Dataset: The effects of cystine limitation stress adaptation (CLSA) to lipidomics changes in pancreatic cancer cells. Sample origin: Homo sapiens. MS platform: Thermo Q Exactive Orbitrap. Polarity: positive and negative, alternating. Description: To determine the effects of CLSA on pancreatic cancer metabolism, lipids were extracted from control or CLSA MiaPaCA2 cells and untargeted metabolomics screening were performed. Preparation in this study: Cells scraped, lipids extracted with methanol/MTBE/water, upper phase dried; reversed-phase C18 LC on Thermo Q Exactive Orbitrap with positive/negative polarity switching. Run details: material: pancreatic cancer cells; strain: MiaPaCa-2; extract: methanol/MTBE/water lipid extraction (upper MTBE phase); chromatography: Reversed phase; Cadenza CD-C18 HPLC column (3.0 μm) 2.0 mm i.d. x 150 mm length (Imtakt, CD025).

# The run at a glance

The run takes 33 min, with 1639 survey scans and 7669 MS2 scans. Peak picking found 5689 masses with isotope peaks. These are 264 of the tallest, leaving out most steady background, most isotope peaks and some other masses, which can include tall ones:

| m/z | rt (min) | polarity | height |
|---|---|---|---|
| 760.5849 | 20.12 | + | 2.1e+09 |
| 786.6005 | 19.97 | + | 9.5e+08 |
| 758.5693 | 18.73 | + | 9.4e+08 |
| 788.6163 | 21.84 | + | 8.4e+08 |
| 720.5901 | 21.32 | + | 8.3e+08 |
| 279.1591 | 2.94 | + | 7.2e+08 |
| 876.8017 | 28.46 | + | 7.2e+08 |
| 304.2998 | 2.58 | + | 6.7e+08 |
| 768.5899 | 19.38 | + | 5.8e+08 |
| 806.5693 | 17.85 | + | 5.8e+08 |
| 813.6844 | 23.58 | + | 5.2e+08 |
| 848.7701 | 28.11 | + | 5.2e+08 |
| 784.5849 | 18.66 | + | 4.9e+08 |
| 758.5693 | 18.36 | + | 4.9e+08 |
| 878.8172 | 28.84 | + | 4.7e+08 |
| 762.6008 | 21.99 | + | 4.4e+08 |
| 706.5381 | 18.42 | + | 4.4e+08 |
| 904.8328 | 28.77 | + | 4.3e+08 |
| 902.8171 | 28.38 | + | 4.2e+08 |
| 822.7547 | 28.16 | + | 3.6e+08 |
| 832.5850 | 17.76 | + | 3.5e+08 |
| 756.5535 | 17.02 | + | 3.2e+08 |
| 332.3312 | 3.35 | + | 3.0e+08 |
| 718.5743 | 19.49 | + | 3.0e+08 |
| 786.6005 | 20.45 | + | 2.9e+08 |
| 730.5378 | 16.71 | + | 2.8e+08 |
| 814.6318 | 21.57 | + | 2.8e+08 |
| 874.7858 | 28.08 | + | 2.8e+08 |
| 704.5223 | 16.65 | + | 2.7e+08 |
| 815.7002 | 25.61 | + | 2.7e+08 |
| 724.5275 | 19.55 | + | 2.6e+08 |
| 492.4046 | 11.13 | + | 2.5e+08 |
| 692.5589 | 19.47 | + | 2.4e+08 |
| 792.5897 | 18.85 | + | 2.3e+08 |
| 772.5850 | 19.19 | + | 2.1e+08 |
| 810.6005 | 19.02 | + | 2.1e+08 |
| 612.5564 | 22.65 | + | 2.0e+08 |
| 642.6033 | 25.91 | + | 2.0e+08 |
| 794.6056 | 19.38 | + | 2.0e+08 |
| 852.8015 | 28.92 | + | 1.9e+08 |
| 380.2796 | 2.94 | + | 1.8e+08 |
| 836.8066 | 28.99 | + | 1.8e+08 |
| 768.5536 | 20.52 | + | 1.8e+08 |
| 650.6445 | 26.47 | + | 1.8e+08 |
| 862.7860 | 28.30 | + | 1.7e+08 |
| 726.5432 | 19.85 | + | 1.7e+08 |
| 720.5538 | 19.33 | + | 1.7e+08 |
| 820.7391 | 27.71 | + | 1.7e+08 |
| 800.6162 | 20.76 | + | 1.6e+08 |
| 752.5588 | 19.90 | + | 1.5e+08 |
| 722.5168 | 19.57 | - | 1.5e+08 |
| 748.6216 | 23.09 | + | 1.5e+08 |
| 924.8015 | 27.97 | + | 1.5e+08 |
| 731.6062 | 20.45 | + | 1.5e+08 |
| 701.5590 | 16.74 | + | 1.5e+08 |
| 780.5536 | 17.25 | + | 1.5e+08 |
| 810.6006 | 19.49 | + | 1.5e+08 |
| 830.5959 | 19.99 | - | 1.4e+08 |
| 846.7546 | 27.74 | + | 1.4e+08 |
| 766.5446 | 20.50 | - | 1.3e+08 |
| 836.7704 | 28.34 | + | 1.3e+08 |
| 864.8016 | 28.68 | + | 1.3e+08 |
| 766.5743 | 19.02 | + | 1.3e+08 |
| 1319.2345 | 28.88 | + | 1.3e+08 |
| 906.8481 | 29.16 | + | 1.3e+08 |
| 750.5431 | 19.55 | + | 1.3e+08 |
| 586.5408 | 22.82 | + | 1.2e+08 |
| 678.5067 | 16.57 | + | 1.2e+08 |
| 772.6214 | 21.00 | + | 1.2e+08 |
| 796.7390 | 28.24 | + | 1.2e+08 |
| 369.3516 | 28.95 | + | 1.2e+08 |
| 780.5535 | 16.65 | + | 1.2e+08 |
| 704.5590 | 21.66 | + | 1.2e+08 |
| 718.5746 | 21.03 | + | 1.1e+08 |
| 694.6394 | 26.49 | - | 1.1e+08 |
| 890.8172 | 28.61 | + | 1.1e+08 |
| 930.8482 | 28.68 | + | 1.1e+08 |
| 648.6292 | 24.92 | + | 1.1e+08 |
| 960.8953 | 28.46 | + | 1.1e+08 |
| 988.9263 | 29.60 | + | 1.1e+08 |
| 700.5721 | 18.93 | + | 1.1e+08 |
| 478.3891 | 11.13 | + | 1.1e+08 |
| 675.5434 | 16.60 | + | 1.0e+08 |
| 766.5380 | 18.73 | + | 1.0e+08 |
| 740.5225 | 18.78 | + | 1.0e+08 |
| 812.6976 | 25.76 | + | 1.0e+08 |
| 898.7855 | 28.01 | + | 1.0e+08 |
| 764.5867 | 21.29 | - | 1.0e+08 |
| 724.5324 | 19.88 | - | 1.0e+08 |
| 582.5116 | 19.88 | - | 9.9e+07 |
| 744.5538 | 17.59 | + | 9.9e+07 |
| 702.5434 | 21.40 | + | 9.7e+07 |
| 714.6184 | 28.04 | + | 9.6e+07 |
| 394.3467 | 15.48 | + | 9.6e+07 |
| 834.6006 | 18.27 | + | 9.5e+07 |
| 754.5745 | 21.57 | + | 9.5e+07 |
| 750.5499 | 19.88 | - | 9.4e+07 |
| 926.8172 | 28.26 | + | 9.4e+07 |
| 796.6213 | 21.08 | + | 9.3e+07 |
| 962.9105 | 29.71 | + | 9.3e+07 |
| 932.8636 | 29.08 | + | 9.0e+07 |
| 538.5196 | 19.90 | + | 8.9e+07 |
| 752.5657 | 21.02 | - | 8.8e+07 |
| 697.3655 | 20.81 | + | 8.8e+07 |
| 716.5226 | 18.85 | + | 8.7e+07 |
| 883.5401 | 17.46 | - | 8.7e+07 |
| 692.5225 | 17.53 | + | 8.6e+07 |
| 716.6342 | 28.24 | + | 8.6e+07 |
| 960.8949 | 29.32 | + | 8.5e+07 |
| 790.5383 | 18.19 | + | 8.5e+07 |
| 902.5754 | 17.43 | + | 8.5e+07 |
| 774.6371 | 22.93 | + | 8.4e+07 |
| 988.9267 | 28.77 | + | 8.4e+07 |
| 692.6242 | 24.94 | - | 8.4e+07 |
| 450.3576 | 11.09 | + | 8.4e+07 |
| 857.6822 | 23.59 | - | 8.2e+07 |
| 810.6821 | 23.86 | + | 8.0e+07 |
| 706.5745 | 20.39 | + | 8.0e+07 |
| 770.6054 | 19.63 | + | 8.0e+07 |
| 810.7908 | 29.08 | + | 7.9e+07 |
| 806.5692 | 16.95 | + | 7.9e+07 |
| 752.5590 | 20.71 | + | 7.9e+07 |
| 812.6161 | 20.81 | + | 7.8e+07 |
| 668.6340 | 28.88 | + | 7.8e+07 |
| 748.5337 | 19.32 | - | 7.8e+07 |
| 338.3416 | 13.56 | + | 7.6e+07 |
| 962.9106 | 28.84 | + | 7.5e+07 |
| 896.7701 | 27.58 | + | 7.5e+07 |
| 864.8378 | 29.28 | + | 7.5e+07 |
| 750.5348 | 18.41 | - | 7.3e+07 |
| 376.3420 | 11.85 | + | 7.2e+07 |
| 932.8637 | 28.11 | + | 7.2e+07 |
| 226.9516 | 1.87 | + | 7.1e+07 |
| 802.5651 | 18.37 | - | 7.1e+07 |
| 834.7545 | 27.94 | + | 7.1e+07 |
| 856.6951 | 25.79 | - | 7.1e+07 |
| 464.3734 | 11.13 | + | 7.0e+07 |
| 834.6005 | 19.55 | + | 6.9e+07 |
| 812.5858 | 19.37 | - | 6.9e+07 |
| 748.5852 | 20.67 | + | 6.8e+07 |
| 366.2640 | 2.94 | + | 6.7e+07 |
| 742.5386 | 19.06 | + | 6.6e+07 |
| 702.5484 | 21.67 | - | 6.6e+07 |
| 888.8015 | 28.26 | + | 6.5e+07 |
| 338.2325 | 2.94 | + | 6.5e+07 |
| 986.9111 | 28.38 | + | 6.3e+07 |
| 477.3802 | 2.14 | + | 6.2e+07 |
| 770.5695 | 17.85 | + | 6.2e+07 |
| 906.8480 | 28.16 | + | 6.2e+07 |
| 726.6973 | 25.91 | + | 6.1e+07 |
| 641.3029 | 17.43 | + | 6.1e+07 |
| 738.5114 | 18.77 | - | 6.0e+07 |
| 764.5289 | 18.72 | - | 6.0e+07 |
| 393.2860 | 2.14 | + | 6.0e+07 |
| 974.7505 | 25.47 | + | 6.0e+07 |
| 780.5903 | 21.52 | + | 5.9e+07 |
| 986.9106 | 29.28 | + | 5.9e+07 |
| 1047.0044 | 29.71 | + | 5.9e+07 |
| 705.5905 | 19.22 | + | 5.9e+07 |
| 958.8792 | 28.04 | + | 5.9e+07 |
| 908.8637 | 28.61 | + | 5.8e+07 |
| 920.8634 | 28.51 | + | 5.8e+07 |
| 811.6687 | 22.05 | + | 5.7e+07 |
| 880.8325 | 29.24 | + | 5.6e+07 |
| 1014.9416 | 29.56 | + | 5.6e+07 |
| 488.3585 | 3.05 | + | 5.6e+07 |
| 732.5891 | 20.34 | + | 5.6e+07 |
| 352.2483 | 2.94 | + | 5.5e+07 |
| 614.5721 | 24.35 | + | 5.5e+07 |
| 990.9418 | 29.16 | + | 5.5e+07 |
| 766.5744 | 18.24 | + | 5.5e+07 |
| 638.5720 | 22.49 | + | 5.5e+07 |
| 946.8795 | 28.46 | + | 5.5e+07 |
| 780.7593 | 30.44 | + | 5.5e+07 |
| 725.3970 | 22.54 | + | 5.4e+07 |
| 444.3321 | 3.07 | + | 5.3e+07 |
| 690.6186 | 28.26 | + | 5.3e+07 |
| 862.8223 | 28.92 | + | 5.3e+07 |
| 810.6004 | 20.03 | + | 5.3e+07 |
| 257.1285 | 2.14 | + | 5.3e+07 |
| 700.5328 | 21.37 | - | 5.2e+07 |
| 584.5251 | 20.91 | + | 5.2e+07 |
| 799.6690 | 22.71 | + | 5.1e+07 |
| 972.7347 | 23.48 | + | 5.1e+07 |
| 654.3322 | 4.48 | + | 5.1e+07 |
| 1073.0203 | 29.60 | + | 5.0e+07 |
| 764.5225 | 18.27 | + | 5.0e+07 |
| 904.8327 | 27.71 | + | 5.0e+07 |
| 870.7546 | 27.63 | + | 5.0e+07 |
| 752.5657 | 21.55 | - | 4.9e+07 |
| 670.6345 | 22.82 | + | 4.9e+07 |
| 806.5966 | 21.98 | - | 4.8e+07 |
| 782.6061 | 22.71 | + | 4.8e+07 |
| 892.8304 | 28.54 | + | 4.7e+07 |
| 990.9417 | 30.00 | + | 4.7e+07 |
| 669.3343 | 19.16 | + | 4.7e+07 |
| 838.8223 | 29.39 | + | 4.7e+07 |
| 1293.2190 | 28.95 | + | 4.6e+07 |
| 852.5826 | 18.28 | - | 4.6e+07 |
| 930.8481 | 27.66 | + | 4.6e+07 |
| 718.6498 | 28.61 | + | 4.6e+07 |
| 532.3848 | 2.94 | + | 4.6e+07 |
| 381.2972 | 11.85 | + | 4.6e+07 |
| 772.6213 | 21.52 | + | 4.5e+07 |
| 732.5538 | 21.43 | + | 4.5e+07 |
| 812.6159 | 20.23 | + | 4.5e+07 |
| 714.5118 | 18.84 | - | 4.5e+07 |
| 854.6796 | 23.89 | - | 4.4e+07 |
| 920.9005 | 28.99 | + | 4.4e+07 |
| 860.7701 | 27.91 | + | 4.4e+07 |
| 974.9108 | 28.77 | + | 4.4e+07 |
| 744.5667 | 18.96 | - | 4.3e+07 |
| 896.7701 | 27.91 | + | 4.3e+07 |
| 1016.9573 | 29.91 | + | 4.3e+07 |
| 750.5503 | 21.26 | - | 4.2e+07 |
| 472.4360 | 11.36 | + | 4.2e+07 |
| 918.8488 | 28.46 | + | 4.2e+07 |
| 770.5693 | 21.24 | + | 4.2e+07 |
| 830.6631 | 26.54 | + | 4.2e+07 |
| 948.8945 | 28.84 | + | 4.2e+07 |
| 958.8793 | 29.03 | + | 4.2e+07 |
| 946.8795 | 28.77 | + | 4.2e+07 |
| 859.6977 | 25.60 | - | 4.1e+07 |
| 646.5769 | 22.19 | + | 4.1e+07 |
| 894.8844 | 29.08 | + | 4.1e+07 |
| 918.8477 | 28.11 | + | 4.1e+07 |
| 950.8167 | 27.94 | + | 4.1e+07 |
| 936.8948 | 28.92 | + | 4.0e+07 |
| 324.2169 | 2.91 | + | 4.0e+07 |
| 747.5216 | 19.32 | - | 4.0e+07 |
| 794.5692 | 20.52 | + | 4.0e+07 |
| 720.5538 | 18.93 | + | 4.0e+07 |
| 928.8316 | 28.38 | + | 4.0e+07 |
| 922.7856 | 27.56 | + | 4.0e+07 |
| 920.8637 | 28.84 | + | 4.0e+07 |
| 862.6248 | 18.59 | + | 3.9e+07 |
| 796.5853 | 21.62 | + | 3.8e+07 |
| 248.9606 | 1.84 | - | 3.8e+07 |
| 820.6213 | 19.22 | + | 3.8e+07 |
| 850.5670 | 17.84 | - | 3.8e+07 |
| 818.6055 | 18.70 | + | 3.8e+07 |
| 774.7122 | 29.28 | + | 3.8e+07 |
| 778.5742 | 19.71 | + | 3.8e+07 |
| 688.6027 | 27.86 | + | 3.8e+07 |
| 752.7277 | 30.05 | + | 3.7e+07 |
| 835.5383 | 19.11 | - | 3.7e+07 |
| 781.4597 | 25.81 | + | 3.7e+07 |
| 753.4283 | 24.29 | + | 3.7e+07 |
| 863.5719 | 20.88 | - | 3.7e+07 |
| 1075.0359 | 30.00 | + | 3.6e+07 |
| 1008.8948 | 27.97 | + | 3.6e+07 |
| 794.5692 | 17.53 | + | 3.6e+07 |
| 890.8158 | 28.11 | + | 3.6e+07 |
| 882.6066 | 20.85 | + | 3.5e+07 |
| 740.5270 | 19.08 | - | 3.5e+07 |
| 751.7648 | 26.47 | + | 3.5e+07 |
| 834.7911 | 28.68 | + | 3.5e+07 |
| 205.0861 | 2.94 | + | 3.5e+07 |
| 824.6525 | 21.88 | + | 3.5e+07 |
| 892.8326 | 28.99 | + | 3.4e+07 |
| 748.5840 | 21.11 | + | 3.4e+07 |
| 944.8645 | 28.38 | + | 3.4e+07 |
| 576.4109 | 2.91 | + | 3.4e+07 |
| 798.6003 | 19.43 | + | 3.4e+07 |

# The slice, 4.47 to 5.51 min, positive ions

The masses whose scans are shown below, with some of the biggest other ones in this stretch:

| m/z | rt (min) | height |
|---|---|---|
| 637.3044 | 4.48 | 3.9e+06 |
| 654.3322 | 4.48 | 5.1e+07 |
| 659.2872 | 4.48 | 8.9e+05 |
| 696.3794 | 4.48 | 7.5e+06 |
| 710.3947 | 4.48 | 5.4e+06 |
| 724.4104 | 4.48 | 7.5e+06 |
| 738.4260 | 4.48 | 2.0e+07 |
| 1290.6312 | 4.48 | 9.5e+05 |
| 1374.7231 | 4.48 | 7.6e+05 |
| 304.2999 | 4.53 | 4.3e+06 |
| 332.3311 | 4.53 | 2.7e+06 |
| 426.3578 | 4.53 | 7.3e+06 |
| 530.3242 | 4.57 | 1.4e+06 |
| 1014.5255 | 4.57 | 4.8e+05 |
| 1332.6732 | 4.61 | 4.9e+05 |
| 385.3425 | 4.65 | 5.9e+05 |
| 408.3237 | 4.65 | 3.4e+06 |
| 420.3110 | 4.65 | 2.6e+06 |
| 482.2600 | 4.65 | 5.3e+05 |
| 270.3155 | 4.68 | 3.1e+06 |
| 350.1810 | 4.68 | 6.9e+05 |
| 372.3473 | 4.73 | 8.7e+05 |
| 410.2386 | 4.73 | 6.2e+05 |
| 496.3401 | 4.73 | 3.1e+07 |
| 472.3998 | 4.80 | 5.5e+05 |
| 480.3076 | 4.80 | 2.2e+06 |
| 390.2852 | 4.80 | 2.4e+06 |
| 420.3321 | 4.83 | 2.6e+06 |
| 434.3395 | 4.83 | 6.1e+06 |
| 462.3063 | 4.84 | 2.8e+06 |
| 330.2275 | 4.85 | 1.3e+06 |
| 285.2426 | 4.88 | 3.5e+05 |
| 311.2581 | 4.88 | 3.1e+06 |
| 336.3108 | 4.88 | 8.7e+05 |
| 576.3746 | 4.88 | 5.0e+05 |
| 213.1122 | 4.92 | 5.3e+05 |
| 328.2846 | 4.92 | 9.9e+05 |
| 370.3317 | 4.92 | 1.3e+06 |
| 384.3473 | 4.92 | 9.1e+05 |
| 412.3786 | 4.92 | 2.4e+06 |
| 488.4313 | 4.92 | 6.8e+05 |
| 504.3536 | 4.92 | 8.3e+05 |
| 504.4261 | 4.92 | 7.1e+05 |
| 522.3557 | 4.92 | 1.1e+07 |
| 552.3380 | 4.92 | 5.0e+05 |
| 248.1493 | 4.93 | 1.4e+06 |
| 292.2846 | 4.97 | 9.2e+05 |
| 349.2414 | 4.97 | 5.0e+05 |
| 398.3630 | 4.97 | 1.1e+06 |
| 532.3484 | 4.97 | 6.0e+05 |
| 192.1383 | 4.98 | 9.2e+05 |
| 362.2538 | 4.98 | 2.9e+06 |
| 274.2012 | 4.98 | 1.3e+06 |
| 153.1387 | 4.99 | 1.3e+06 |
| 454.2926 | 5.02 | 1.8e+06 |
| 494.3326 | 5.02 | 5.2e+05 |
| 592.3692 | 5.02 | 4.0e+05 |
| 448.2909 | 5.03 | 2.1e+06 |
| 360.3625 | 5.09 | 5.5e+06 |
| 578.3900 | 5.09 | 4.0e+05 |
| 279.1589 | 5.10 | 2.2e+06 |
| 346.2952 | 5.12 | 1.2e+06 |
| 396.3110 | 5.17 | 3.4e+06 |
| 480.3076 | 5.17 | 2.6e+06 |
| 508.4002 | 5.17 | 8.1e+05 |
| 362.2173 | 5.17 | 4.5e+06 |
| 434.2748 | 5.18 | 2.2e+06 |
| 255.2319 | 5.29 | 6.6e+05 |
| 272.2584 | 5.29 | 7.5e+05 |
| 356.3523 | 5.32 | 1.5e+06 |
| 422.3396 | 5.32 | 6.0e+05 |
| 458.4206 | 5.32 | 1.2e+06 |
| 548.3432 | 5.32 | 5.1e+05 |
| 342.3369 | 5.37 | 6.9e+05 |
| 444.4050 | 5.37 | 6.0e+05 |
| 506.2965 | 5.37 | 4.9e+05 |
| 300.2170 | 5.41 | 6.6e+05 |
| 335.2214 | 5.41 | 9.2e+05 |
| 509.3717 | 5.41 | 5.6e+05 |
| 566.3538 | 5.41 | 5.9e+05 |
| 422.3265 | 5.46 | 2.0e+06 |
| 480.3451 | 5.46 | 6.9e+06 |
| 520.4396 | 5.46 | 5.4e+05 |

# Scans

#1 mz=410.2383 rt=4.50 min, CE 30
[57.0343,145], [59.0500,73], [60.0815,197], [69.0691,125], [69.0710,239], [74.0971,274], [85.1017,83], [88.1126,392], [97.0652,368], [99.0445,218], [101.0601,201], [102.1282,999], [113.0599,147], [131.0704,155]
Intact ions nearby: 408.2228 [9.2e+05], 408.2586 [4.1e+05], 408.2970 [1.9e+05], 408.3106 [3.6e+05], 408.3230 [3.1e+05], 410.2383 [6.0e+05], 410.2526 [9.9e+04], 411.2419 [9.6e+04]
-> Ion formula C18H36NO9+; adduct and structure open. Estimated probability 0.94.
Peak assignments: 131.0704 C6H11O3+; 113.0599 C6H9O2+; 101.0601 C5H9O2+; 99.0445 C5H7O2+; 97.0652 C6H9O+; 85.1017 C6H13+; 69.0691 C5H9+; 59.0500 C3H7O+; 57.0343 C3H5O+

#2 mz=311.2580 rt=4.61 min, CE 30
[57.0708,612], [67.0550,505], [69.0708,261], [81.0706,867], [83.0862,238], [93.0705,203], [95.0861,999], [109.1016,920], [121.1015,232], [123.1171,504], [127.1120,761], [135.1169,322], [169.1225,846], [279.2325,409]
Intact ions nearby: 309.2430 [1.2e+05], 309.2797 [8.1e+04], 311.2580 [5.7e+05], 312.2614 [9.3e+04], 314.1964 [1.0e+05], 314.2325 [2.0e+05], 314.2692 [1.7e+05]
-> Ion formula C19H35O3+; adduct and structure open. Estimated probability 1.00. Class: Fatty Acyls.
Peak assignments: 279.2325 C18H31O2+; 169.1225 C10H17O2+; 135.1169 C10H15+; 127.1120 C8H15O+; 123.1171 C9H15+; 121.1015 C9H13+; 109.1016 C8H13+; 95.0861 C7H11+; 93.0705 C7H9+; 83.0862 C6H11+; 81.0706 C6H9+; 69.0708 C5H9+; 67.0550 C5H7+; 57.0708 C4H9+

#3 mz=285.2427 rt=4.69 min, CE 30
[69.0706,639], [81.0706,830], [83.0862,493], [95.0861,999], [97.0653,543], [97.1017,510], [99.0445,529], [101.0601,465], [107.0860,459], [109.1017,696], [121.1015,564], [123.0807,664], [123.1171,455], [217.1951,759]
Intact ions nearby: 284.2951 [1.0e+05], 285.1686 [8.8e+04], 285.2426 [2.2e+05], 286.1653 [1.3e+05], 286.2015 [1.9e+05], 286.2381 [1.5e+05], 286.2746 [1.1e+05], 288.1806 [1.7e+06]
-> Ion formula C17H33O3+; adduct and structure open. Estimated probability 1.00.
Peak assignments: 217.1951 C16H25+; 123.1171 C9H15+; 123.0807 C8H11O+; 121.1015 C9H13+; 109.1017 C8H13+; 107.0860 C8H11+; 101.0601 C5H9O2+; 99.0445 C5H7O2+; 97.1017 C7H13+; 97.0653 C6H9O+; 95.0861 C7H11+; 83.0862 C6H11+; 81.0706 C6H9+; 69.0706 C5H9+

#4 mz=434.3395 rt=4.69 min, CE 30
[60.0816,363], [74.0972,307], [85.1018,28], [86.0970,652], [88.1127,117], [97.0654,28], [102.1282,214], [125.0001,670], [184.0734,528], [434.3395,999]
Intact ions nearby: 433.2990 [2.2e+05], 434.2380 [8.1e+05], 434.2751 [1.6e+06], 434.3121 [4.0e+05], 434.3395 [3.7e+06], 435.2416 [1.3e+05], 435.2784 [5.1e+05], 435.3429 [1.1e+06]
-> Ion C23H49NO4P+, likely [M+H]+ of C23H48NO4P; structure open. Estimated probability 0.83. Class: Organonitrogen compounds.
Peak assignments: 434.3395 C23H49NO4P+ precursor; 184.0734 C5H15NO4P+; 125.0001 C2H6O4P+; 102.1282 C6H16N+; 97.0654 C6H9O+; 88.1127 C5H14N+; 86.0970 C5H12N+; 85.1018 C6H13+; 74.0972 C4H12N+; 60.0816 C3H10N+
Ranked candidates for C23H48NO4P [M+H]+: oleylphosphocholine, CCCCCCCCC=CCCCCCCCCOP(=O)([O-])OCC[N+](C)(C)C (0.15); something else (0.85)

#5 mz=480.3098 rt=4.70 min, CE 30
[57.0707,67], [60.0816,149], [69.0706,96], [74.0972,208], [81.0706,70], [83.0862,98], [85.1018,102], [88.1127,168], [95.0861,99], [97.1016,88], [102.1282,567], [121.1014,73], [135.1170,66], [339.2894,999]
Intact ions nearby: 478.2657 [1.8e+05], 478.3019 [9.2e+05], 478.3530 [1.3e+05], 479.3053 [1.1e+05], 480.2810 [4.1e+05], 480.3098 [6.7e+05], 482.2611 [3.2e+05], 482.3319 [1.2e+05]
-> lysophosphatidylethanolamine; LPE 18:1; C23H46NO7P; [M+H]+.
Peak assignments: 339.2894 C21H39O3+; 135.1170 C10H15+; 121.1014 C9H13+; 102.1282 C6H16N+; 97.1016 C7H13+; 95.0861 C7H11+; 88.1127 C5H14N+; 85.1018 C6H13+; 83.0862 C6H11+; 81.0706 C6H9+; 74.0972 C4H12N+; 69.0706 C5H9+; 57.0707 C4H9+

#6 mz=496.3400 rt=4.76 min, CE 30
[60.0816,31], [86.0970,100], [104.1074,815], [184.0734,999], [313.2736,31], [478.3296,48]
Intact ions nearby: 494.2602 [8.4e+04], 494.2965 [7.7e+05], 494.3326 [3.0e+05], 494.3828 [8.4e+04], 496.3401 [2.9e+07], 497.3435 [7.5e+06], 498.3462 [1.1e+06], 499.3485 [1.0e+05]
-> Fragments are those of a lysophosphatidylcholine. Mass fits LPC 16:0, C24H50NO7P, as [M+H]+.
Peak assignments: 478.3296 C24H49NO6P+; 184.0734 C5H15NO4P+; 104.1074 C5H14NO+; 86.0970 C5H12N+

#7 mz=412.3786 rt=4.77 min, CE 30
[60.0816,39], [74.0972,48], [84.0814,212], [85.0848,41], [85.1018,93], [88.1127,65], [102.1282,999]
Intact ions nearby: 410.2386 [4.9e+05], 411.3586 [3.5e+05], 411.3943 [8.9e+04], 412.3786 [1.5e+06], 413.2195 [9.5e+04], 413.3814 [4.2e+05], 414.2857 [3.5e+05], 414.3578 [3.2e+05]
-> Best ion formula, uncertain: C25H50NO3+. Estimated probability 0.72.
Peak assignments: 102.1282 C6H16N+; 88.1127 C5H14N+; 85.1018 C6H13+; 84.0814 C5H10N+; 74.0972 C4H12N+

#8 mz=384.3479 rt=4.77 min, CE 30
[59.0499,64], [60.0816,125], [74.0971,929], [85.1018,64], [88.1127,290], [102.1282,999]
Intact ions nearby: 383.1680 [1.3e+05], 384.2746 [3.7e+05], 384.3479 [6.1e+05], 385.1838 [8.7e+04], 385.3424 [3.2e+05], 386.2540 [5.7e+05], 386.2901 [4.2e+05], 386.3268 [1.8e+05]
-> Best ion formula, uncertain: C23H46NO3+. Estimated probability 0.80.
Peak assignments: 102.1282 C6H16N+; 88.1127 C5H14N+; 85.1018 C6H13+; 74.0971 C4H12N+; 60.0816 C3H10N+; 59.0499 C3H7O+

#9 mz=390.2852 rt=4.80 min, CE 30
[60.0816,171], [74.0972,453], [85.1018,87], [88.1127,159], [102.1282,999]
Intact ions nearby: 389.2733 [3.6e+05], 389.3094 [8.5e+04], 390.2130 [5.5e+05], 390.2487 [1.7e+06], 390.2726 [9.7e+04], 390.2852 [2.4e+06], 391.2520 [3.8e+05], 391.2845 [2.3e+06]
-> By mass alone: 102.1282 C6H16N+, 88.1127 C5H14N+, 85.1018 C6H13+, 74.0972 C4H12N+, 60.0816 C3H10N+. Candidate ion formulas, none certain: C20H40NO6+ 0.90.

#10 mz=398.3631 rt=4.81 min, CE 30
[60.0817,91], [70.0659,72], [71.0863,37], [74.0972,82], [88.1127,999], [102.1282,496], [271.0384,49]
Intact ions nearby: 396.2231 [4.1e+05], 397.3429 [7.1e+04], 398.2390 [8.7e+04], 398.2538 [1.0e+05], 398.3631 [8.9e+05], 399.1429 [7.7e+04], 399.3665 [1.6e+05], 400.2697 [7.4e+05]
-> Ion formula C24H48NO3+; adduct and structure open. Estimated probability 0.98.
Peak assignments: 102.1282 C6H16N+; 88.1127 C5H14N+; 74.0972 C4H12N+; 70.0659 C4H8N+; 60.0817 C3H10N+

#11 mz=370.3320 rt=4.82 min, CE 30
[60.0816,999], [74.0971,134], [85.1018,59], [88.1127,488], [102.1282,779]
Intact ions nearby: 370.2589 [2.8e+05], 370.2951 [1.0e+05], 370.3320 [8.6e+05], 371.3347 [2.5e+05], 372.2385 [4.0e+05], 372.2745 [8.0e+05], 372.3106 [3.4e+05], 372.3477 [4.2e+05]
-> Ion formula C22H44NO3+; adduct and structure open. Estimated probability 0.91.
Peak assignments: 102.1282 C6H16N+; 88.1127 C5H14N+; 85.1018 C6H13+; 74.0971 C4H12N+; 60.0816 C3H10N+
Ranked candidates for C22H43NO3 [M+H]+: 16-(hexylamino)-16-oxohexadecanoic acid, CCCCCCNC(=O)CCCCCCCCCCCCCCC(=O)O (0.10); something else (0.90)

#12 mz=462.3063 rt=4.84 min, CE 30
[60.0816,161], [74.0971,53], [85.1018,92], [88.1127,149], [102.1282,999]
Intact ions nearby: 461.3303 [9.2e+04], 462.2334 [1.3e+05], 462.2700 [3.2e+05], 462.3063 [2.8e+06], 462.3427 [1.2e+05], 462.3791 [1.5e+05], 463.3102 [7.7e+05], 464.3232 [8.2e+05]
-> By mass alone: 102.1282 C6H16N+, 88.1127 C5H14N+, 85.1018 C6H13+, 74.0971 C4H12N+, 60.0816 C3H10N+. Candidate ion formulas, none certain: C23H44NO8+ 0.90.

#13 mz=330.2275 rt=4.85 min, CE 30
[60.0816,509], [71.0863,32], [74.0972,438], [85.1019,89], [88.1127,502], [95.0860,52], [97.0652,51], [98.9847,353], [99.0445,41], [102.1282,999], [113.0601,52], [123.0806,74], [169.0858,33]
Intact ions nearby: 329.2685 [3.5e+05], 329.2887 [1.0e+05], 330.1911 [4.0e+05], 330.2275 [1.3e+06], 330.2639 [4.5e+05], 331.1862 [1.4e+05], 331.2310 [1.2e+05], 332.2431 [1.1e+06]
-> Best ion formula, uncertain: C17H32NO5+. Another ion of the same compound would help confirm this. Estimated probability 0.84.
Peak assignments: 123.0806 C8H11O+; 113.0601 C6H9O2+; 102.1282 C6H16N+; 99.0445 C5H7O2+; 97.0652 C6H9O+; 95.0860 C7H11+; 88.1127 C5H14N+; 85.1019 C6H13+; 74.0972 C4H12N+; 60.0816 C3H10N+

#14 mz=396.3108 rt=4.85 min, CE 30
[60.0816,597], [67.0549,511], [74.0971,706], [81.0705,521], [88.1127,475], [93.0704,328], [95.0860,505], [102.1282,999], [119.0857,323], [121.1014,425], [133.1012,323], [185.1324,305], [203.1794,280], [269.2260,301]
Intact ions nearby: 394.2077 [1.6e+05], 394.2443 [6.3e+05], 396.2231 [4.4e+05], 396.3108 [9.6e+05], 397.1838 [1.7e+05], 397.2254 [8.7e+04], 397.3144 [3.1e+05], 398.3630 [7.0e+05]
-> Ion formula C23H42NO4+; adduct and structure open. Estimated probability 1.00.
Peak assignments: 269.2260 C20H29+; 203.1794 C15H23+; 185.1324 C14H17+; 133.1012 C10H13+; 121.1014 C9H13+; 119.0857 C9H11+; 95.0860 C7H11+; 93.0704 C7H9+; 81.0705 C6H9+; 67.0549 C5H7+

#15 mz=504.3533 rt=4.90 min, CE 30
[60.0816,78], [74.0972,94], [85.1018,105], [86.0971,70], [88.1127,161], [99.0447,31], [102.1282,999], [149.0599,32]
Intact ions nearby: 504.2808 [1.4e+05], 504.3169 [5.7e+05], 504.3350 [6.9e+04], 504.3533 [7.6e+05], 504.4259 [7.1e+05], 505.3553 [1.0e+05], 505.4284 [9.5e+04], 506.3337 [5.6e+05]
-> Candidate ion formulas, none certain: C26H50NO8+ 0.88. Assuming C26H50NO8+: fragments: 102.1282 C6H16N+, 88.1127 C5H14N+, 86.0971 C5H12N+, 85.1018 C6H13+, 74.0972 C4H12N+, 60.0816 C3H10N+. The spectrum may be mixed.

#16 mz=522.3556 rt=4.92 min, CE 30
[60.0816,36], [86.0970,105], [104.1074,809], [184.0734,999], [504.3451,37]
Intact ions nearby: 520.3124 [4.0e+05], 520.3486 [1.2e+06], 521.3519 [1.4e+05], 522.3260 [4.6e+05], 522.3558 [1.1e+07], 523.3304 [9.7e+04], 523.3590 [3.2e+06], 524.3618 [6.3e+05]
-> Lipid: LPC 18:1 (C26H52NO7P, [M+H]+).
Peak assignments: 184.0734 C5H15NO4P+; 104.1074 C5H14NO+; 86.0970 C5H12N+

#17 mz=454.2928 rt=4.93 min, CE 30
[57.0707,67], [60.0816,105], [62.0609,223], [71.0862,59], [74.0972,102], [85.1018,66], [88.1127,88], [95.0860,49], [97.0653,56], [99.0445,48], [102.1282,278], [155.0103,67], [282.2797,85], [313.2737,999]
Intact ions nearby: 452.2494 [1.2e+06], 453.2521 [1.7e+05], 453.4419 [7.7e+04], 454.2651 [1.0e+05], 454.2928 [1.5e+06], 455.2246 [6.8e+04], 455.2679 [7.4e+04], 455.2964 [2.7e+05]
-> Fragments are those of a lysophosphatidylethanolamine. Mass fits LPE 16:0, C21H44NO7P, as [M+H]+. The spectrum gives chain length, not branching or attachment site.
Peak assignments: 313.2737 C19H37O3+; 282.2797 C18H36NO+; 155.0103 C3H8O5P+; 102.1282 C6H16N+; 99.0445 C5H7O2+; 97.0653 C6H9O+; 95.0860 C7H11+; 88.1127 C5H14N+; 85.1018 C6H13+; 74.0972 C4H12N+; 71.0862 C5H11+; 62.0609 C2H8NO+; 57.0707 C4H9+

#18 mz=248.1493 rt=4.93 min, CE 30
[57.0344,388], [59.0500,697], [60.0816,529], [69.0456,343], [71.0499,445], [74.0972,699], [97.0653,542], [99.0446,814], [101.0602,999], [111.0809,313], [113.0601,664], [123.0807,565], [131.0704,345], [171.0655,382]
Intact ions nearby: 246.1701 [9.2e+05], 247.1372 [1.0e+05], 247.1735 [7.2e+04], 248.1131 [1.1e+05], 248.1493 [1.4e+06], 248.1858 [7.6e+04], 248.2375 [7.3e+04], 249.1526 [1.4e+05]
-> Best ion formula, uncertain: C11H22NO5+. Estimated probability 0.87.
Peak assignments: 171.0655 C8H11O4+; 131.0704 C6H11O3+; 123.0807 C8H11O+; 113.0601 C6H9O2+; 111.0809 C7H11O+; 101.0602 C5H9O2+; 99.0446 C5H7O2+; 97.0653 C6H9O+; 71.0499 C4H7O+; 59.0500 C3H7O+; 57.0344 C3H5O+

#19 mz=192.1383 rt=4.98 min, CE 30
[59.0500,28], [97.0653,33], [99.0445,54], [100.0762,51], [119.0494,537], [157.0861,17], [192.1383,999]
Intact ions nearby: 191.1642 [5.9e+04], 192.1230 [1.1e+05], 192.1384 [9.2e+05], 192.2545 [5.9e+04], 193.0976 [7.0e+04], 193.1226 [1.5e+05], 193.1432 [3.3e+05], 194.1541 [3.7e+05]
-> By mass alone: 100.0762 C5H10NO+, 97.0653 C6H9O+, 59.0500 C3H7O+.

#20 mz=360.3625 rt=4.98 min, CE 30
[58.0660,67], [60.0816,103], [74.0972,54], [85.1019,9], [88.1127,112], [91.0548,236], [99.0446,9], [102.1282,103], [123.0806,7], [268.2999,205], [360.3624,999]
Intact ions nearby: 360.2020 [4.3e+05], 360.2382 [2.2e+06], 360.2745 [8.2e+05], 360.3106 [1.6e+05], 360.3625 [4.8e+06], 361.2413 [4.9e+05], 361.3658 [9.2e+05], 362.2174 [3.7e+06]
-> [M]+ of C25H46N; probably Cetalkonium, CCCCCCCCCCCCCCCC[N+](C)(C)Cc1ccccc1 or a near isomer. Estimated probability 0.89. Class: Benzene and substituted derivatives.
Peak assignments: 360.3624 C25H46N+ precursor; 268.2999 C18H38N+; 102.1282 C6H16N+; 91.0548 C7H7+; 88.1127 C5H14N+; 74.0972 C4H12N+; 60.0816 C3H10N+; 58.0660 C3H8N+

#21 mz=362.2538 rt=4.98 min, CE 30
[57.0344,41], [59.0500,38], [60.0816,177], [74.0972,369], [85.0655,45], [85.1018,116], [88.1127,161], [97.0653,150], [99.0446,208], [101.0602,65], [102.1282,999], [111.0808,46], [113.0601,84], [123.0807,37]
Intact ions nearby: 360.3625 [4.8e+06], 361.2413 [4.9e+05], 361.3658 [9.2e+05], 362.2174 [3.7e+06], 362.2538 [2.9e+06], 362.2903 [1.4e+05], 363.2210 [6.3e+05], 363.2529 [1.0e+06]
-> Ion formula C18H36NO6+; adduct and structure open. Estimated probability 0.92.
Peak assignments: 113.0601 C6H9O2+; 111.0808 C7H11O+; 101.0602 C5H9O2+; 99.0446 C5H7O2+; 97.0653 C6H9O+; 85.1018 C6H13+; 85.0655 C5H9O+; 57.0344 C3H5O+

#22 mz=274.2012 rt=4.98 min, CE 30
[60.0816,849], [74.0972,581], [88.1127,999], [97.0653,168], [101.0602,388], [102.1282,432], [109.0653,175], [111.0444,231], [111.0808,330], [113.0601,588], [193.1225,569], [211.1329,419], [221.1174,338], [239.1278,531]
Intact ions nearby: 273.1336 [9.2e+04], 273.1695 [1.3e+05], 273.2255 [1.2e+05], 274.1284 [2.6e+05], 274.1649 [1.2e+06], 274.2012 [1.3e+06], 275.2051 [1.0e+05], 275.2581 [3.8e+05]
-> Best ion formula, uncertain: C14H28NO4+. Estimated probability 0.85. The spectrum may be mixed.
Peak assignments: 211.1329 C12H19O3+; 193.1225 C12H17O2+; 113.0601 C6H9O2+; 111.0808 C7H11O+; 111.0444 C6H7O2+; 109.0653 C7H9O+; 101.0602 C5H9O2+; 97.0653 C6H9O+

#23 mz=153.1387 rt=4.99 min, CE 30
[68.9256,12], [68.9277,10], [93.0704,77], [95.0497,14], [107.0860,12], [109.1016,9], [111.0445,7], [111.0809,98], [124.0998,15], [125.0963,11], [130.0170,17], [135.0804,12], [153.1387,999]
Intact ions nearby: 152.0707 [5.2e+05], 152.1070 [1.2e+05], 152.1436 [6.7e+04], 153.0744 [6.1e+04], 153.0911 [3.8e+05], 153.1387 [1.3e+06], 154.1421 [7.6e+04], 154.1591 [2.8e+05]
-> Best ion formula, uncertain: C9H17N2+.

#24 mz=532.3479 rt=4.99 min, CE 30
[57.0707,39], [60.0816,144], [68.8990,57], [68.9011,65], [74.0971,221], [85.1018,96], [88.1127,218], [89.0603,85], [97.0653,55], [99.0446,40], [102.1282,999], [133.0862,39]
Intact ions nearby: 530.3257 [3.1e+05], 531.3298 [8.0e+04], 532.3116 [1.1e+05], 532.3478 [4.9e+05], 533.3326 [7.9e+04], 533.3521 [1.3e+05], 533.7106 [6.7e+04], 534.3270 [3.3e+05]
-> Candidate ion formulas, none certain: C27H50NO9+ 0.81. Assuming C27H50NO9+: fragment formulas: 99.0446 C5H7O2+, 97.0653 C6H9O+, 89.0603 C4H9O2+, 85.1018 C6H13+.

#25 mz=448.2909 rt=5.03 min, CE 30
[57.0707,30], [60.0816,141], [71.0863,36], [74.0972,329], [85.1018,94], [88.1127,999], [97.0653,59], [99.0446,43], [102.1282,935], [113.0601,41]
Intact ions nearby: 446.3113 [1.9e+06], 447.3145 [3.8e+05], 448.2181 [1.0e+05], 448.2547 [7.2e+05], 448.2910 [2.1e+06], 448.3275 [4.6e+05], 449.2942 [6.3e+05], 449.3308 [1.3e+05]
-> Candidate ion formulas, none certain: C22H42NO8+ 0.87. Assuming C22H42NO8+: fragment formulas: 113.0601 C6H9O2+, 99.0446 C5H7O2+, 97.0653 C6H9O+, 85.1018 C6H13+.

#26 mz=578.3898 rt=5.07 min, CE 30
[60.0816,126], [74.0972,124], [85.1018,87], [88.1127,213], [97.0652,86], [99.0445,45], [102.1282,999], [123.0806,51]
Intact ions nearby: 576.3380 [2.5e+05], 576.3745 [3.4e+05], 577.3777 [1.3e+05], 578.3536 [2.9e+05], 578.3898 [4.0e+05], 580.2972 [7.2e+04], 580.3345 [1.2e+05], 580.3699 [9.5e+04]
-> Candidate ion formulas, none certain: C29H56NO10+ 0.65. Assuming C29H56NO10+: peaks explained: 123.0806 C8H11O+, 99.0445 C5H7O2+, 97.0652 C6H9O+, 85.1018 C6H13+.

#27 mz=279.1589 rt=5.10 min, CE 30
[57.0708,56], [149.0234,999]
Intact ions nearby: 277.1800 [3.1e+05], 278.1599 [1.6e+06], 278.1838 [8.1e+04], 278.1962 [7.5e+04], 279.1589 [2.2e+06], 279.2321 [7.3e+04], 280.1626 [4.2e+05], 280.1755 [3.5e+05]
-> Tentatively Dibutyl phthalate, CCCCOC(=O)c1ccccc1C(=O)OCCCC or a related isomer (C16H22O4, [M+H]+). Estimated probability 0.59. Class: Benzene and substituted derivatives.
Peak assignments: 149.0234 C8H5O3+; 57.0708 C4H9+

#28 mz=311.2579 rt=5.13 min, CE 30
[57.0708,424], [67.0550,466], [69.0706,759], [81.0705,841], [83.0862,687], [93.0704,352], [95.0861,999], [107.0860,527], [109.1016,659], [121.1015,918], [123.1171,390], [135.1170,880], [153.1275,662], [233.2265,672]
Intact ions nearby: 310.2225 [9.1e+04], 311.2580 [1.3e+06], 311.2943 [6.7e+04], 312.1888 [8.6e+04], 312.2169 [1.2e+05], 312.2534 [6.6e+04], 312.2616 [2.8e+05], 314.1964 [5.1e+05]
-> Ion formula C19H35O3+; adduct and structure open. Estimated probability 1.00.
Peak assignments: 233.2265 C17H29+; 153.1275 C10H17O+; 135.1170 C10H15+; 123.1171 C9H15+; 121.1015 C9H13+; 109.1016 C8H13+; 107.0860 C8H11+; 95.0861 C7H11+; 93.0704 C7H9+; 83.0862 C6H11+; 81.0705 C6H9+; 69.0706 C5H9+; 67.0550 C5H7+; 57.0708 C4H9+

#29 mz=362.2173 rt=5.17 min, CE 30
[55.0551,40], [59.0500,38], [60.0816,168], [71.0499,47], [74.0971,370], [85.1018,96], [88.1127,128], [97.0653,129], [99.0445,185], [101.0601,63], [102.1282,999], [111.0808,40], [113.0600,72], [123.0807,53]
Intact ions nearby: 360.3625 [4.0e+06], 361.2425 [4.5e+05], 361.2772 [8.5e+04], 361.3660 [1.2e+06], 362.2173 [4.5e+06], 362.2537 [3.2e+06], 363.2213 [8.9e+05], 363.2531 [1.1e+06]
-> Best ion formula, uncertain: C17H32NO7+. Estimated probability 0.88.
Peak assignments: 123.0807 C8H11O+; 113.0600 C6H9O2+; 101.0601 C5H9O2+; 99.0445 C5H7O2+; 97.0653 C6H9O+; 85.1018 C6H13+; 71.0499 C4H7O+

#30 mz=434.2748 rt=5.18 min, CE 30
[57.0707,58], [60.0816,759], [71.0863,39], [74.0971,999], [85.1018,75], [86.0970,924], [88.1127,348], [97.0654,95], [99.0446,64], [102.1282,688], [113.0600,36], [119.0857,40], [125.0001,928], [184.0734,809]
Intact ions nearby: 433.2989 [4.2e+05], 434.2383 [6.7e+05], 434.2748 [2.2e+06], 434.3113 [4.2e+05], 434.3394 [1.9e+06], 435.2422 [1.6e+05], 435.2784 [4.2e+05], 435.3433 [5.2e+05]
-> By mass alone: 102.1282 C6H16N+, 99.0446 C5H7O2+, 97.0654 C6H9O+, 88.1127 C5H14N+, 86.0970 C5H12N+, 85.1018 C6H13+, 74.0971 C4H12N+, 60.0816 C3H10N+, 57.0707 C4H9+. The spectrum may be mixed.

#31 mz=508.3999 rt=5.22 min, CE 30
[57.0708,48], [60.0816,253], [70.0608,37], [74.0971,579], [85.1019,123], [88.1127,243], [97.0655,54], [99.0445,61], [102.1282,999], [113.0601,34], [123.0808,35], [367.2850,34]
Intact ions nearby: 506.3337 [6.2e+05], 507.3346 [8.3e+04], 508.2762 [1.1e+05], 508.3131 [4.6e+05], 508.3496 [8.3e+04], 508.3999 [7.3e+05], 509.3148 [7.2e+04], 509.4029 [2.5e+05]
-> Formula only (level 4): ion C30H54NO5+; adduct uncertain.
Peak assignments: 102.1282 C6H16N+; 99.0445 C5H7O2+; 97.0655 C6H9O+; 88.1127 C5H14N+; 85.1019 C6H13+; 74.0971 C4H12N+; 60.0816 C3H10N+; 57.0708 C4H9+

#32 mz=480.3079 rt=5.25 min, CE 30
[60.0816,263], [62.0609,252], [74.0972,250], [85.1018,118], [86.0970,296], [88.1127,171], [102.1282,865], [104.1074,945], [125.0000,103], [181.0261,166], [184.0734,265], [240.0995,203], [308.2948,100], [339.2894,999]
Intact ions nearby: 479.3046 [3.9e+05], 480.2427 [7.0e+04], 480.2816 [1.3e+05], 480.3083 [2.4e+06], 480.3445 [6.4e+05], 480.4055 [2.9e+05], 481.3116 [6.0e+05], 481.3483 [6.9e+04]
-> Ion formula C23H47NO7P+; adduct and structure open. Estimated probability 0.98.
Peak assignments: 339.2894 C21H39O3+; 308.2948 C20H38NO+; 240.0995 C8H19NO5P+; 184.0734 C5H15NO4P+; 181.0261 C5H10O5P+; 125.0000 C2H6O4P+; 104.1074 C5H14NO+; 102.1282 C6H16N+; 88.1127 C5H14N+; 86.0970 C5H12N+; 85.1018 C6H13+; 74.0972 C4H12N+; 62.0609 C2H8NO+; 60.0816 C3H10N+

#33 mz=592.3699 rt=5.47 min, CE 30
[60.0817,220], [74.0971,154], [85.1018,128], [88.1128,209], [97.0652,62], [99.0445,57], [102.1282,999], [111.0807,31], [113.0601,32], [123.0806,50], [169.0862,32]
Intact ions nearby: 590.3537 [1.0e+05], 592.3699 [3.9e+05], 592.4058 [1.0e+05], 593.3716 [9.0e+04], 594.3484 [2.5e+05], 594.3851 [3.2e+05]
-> Candidate ion formulas, none certain: C29H54NO11+ 0.83. Assuming C29H54NO11+: peaks explained: 123.0806 C8H11O+, 99.0445 C5H7O2+, 97.0652 C6H9O+, 85.1018 C6H13+.

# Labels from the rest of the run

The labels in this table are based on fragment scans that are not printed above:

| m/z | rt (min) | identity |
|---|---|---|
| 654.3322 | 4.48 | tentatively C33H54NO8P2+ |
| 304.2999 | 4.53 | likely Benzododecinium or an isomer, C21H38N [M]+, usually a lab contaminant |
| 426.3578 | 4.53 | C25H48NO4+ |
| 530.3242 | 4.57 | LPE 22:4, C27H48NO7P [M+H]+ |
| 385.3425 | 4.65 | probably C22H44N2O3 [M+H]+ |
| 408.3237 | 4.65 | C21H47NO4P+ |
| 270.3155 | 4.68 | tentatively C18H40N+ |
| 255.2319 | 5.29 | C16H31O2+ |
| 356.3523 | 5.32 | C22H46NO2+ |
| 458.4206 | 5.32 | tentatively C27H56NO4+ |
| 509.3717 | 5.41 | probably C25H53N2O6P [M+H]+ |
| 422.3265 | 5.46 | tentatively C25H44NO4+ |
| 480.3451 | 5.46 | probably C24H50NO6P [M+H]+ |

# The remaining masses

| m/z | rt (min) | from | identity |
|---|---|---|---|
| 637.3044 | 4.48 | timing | probably [M+H]+ of the molecule that gives 654.3322 (tentatively C33H50O8P2) |
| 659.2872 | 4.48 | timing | probably [M+Na]+ of the molecule that gives 654.3322 (tentatively C33H50O8P2) |
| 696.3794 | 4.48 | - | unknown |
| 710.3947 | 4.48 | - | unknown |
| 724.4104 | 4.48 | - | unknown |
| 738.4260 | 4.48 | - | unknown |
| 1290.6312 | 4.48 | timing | probably [2M+NH4]+ of the molecule that gives 654.3322 (tentatively C33H50O8P2) |
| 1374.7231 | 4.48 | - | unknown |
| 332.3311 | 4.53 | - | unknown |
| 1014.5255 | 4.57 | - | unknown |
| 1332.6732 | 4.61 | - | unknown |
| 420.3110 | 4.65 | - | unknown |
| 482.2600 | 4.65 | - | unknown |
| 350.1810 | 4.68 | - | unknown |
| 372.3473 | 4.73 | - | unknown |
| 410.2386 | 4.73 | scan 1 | C18H36NO9+ |
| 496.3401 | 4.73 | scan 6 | LPC 16:0, C24H50NO7P [M+H]+ |
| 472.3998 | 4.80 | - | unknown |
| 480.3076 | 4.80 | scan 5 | LPE 18:1, C23H46NO7P [M+H]+ |
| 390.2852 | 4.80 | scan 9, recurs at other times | unknown (perhaps background, or a peak's tail) |
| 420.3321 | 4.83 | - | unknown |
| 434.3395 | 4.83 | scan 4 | probably C23H48NO4P [M+H]+ |
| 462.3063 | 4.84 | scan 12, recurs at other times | unknown (perhaps background, or a peak's tail) |
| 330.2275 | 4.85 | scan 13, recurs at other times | tentatively C17H32NO5+ (perhaps background, or a peak's tail) |
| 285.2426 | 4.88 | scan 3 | C17H33O3+ |
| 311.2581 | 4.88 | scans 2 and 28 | C19H35O3+ |
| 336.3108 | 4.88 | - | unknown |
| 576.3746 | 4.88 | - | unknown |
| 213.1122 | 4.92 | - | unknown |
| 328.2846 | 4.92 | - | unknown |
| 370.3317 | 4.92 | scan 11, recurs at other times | C22H44NO3+ (perhaps background, or a peak's tail) |
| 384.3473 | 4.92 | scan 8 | tentatively C23H46NO3+ |
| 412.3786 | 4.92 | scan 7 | tentatively C25H50NO3+ |
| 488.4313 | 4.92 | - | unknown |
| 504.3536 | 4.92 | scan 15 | unknown |
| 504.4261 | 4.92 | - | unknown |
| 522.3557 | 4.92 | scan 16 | LPC 18:1, C26H52NO7P [M+H]+ |
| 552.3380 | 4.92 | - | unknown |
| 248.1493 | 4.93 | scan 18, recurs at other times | tentatively C11H22NO5+ (perhaps background, or a peak's tail) |
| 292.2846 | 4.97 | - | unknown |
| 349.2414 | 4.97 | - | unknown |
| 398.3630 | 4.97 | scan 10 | C24H48NO3+ |
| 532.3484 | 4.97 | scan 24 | unknown |
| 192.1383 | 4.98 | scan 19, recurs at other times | unknown (perhaps background, or a peak's tail) |
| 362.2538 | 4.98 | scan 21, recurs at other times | C18H36NO6+ (perhaps background, or a peak's tail) |
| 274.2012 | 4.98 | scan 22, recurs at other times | tentatively C14H28NO4+ (the spectrum may be mixed) (perhaps background, or a peak's tail) |
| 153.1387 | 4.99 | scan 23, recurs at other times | tentatively C9H17N2+ (perhaps background, or a peak's tail) |
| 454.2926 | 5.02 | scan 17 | LPE 16:0, C21H44NO7P [M+H]+ |
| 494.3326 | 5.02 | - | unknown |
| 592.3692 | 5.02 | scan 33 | unknown |
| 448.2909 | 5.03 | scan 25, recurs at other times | unknown (perhaps background, or a peak's tail) |
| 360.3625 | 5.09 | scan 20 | likely Cetalkonium or an isomer, C25H46N [M]+, usually a lab contaminant |
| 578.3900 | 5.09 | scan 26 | unknown |
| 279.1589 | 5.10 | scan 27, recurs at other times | tentatively Dibutyl phthalate or an isomer, C16H22O4 [M+H]+, usually a lab contaminant (perhaps background, or a peak's tail) |
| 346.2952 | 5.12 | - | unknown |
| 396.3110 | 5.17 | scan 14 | C23H42NO4+ |
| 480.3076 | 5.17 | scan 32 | C23H47NO7P+ |
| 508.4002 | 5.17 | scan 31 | C30H54NO5+ |
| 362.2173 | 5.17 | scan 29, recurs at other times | tentatively C17H32NO7+ (perhaps background, or a peak's tail) |
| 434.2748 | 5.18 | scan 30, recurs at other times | unknown (perhaps background, or a peak's tail) |
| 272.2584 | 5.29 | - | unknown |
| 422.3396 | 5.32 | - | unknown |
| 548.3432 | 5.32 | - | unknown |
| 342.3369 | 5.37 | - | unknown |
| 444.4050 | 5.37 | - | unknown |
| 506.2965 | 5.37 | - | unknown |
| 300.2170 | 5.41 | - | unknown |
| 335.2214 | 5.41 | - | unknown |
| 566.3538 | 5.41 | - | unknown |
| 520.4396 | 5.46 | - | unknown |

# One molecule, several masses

- At 4.48 min, 4 masses probably come from one molecule, C33H50O8P2: 654.3322 [M+NH4]+, 637.3044 [M+H]+, 659.2872 [M+Na]+ and 1290.6312 [2M+NH4]+.